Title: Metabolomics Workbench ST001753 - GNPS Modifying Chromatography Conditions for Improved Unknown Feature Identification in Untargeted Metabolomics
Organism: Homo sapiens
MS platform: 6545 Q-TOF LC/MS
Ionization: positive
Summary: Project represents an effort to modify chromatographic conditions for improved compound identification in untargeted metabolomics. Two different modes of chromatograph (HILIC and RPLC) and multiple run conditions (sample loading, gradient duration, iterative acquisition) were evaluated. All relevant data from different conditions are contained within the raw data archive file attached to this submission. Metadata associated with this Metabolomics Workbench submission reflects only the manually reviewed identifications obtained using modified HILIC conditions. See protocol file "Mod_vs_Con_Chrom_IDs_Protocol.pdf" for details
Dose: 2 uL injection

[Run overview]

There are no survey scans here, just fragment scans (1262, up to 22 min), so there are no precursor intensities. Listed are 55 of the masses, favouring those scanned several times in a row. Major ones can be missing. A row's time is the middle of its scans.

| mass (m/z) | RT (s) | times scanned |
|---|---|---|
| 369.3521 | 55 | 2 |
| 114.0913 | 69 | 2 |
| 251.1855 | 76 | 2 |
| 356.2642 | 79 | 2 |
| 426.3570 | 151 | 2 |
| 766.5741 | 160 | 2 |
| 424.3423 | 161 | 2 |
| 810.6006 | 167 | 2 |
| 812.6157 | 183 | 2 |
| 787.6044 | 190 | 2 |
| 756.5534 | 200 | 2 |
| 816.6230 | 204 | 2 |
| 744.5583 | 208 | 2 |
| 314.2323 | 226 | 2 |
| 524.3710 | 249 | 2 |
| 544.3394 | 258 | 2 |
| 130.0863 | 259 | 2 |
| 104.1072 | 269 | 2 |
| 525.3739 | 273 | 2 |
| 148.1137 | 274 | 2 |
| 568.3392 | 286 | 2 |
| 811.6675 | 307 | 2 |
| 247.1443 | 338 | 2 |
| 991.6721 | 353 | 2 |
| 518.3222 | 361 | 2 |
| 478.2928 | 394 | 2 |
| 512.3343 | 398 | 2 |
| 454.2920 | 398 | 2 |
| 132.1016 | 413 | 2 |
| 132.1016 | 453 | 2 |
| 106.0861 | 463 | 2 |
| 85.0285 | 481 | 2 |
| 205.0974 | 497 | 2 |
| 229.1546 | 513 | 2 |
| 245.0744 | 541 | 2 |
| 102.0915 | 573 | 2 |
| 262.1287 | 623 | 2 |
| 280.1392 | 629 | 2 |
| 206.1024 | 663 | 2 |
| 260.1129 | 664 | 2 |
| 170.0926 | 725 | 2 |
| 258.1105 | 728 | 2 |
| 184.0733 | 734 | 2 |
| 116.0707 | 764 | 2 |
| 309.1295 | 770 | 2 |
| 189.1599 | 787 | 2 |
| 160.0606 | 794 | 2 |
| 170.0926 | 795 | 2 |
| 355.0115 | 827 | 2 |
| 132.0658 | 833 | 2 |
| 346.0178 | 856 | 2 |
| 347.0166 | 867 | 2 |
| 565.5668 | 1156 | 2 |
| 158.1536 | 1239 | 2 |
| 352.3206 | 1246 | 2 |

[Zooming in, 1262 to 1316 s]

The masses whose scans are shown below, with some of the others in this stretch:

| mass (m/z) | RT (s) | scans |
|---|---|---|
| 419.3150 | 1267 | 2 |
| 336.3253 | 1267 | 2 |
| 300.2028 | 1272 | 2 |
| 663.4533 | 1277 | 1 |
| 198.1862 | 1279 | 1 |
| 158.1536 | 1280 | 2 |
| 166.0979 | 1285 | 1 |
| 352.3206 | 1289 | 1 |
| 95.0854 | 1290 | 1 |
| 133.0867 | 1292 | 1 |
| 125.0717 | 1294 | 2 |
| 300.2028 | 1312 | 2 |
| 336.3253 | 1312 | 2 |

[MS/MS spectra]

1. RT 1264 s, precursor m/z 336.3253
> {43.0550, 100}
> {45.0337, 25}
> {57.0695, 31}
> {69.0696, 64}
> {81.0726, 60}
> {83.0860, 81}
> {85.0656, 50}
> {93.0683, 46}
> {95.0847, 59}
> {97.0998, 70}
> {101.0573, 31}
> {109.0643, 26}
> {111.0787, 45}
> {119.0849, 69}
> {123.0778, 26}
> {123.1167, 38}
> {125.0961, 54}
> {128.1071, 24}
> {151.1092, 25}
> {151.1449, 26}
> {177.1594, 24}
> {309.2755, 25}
Assigned ions: 125.0961 C8H13O+, 119.0849 C9H11+, 95.0847 C7H11+, 83.0860 C6H11+, 69.0696 C5H9+, 43.0550 C3H7+. Tentative composition C22H42NO+. (p = 0.80)

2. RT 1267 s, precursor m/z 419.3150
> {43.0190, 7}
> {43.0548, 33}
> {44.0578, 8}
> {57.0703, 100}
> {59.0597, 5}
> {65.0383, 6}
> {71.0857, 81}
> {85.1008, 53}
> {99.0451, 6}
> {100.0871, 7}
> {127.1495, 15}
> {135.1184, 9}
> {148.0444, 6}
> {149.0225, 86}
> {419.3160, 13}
Likely formula C26H42O4 ([M+H]+, ion C26H43O4+). (p = 0.94)

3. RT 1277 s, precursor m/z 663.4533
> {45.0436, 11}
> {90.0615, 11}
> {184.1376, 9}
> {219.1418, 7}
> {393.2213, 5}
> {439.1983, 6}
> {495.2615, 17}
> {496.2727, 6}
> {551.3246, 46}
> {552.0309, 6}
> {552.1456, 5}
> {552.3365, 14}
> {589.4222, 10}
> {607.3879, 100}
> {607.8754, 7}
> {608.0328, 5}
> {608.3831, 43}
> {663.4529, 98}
[M+H]+ of C42H63O4P; a weak lead is Tris(2,4-di-tert-butylphenyl)phosphate, CC(C)(C)c1ccc(OP(=O)(Oc2ccc(C(C)(C)C)cc2C(C)(C)C)Oc2ccc(C(C)(C)C)cc2C(C)(C)C)c(C(C)(C)C)c1 or something close to it.

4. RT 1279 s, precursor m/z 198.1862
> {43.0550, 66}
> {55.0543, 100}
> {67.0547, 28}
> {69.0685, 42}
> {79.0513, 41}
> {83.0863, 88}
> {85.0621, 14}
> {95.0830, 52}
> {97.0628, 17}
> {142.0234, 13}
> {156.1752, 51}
Likely formula C12H23NO ([M+H]+, ion C12H24NO+). (p = 0.76).
Structure candidates, most likely first:
  Azacyclotridecan-2-one, O=C1CCCCCCCCCCCN1 as [M+H]+ 9%
  12-Aminododecanoic acid, NCCCCCCCCCCCC(=O)O as [M+H-H2O]+ 4%
  not listed 87%

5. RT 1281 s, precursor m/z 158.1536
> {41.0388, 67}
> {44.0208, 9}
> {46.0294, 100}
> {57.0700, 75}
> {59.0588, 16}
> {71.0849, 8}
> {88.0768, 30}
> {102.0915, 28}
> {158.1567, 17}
Likely formula C9H19NO ([M+H]+, ion C9H20NO+). (p = 0.97) Class: Carboxylic acids and derivatives.

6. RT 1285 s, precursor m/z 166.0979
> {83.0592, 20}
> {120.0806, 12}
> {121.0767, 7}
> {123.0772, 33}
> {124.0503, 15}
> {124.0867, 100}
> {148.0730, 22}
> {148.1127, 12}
Tentative composition C8H12N3O+. (p = 0.50)

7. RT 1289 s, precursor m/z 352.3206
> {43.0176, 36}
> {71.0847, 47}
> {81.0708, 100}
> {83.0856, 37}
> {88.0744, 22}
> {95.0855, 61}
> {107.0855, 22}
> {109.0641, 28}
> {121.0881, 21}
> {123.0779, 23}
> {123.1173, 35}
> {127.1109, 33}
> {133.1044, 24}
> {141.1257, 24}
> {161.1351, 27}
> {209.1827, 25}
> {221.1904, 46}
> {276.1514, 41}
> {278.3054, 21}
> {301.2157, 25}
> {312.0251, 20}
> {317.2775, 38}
Fragment formulas: 221.1904 C15H25O+, 95.0855 C7H11+, 81.0708 C6H9+, 71.0847 C5H11+. Tentative composition C22H42NO2+.

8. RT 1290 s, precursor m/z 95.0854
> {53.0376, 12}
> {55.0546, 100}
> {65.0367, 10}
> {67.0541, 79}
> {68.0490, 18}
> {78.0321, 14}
Ion formula C7H11+; adduct and structure open. (p = 0.92)

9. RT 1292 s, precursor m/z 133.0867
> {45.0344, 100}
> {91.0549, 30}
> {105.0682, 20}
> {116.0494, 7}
Likely formula C6H12O3 ([M+H]+, ion C6H13O3+). (p = 0.86).
Structure candidates for C6H12O3 [M+H]+, most likely first:
  Paraldehyde, CC1OC(C)OC(C)O1 36%
  not listed 64%

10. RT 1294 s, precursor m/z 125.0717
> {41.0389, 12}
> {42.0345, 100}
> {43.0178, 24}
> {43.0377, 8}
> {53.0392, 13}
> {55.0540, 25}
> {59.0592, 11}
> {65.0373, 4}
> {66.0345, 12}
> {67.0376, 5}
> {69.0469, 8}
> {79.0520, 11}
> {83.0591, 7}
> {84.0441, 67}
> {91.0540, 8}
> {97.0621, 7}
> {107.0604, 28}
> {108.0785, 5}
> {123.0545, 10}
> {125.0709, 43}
Fragment formulas: 107.0604 C6H7N2+, 84.0441 C4H6NO+, 55.0540 C4H7+, 42.0345 C2H4N+. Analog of 2,3,5-Trimethylpyrazine (Cc1cnc(C)c(C)n1); mass difference +1.9793, +O -CH2. So [M+H]+ of C6H8N2O. Treat the relationship as a lead only.

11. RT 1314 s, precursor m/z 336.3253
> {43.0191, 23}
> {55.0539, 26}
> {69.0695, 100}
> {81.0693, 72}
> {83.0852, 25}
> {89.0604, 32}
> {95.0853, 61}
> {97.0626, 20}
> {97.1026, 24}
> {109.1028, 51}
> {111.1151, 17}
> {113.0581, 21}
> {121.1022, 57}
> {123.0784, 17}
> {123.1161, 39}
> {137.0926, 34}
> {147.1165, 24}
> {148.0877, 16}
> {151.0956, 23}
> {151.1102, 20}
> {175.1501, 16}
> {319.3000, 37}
Ion formula C22H42NO+; adduct and structure open.

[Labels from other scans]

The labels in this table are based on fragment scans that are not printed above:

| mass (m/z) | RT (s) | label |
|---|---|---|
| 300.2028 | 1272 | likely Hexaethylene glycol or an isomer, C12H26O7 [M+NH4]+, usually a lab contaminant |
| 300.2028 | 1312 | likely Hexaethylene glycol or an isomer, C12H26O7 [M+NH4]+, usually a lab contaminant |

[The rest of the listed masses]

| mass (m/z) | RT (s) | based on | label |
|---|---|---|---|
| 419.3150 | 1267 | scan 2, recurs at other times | probably C26H42O4 [M+H]+ (perhaps background, or a peak's tail) |
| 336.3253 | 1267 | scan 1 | tentatively C22H42NO+ |
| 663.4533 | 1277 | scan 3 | tentatively Tris(2,4-di-tert-butylphenyl)phosphate or an isomer, C42H63O4P [M+H]+, usually a lab contaminant |
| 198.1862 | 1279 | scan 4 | probably C12H23NO [M+H]+ |
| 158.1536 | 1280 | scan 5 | probably C9H19NO [M+H]+ |
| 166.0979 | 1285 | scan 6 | tentatively C8H12N3O+ |
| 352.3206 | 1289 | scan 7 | tentatively C22H42NO2+ |
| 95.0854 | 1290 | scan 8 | C7H11+ |
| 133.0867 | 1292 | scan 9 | probably C6H12O3 [M+H]+ |
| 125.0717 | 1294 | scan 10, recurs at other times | probably C6H8N2O [M+H]+ (perhaps background, or a peak's tail) |
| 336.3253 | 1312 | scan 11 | probably C22H42NO+ |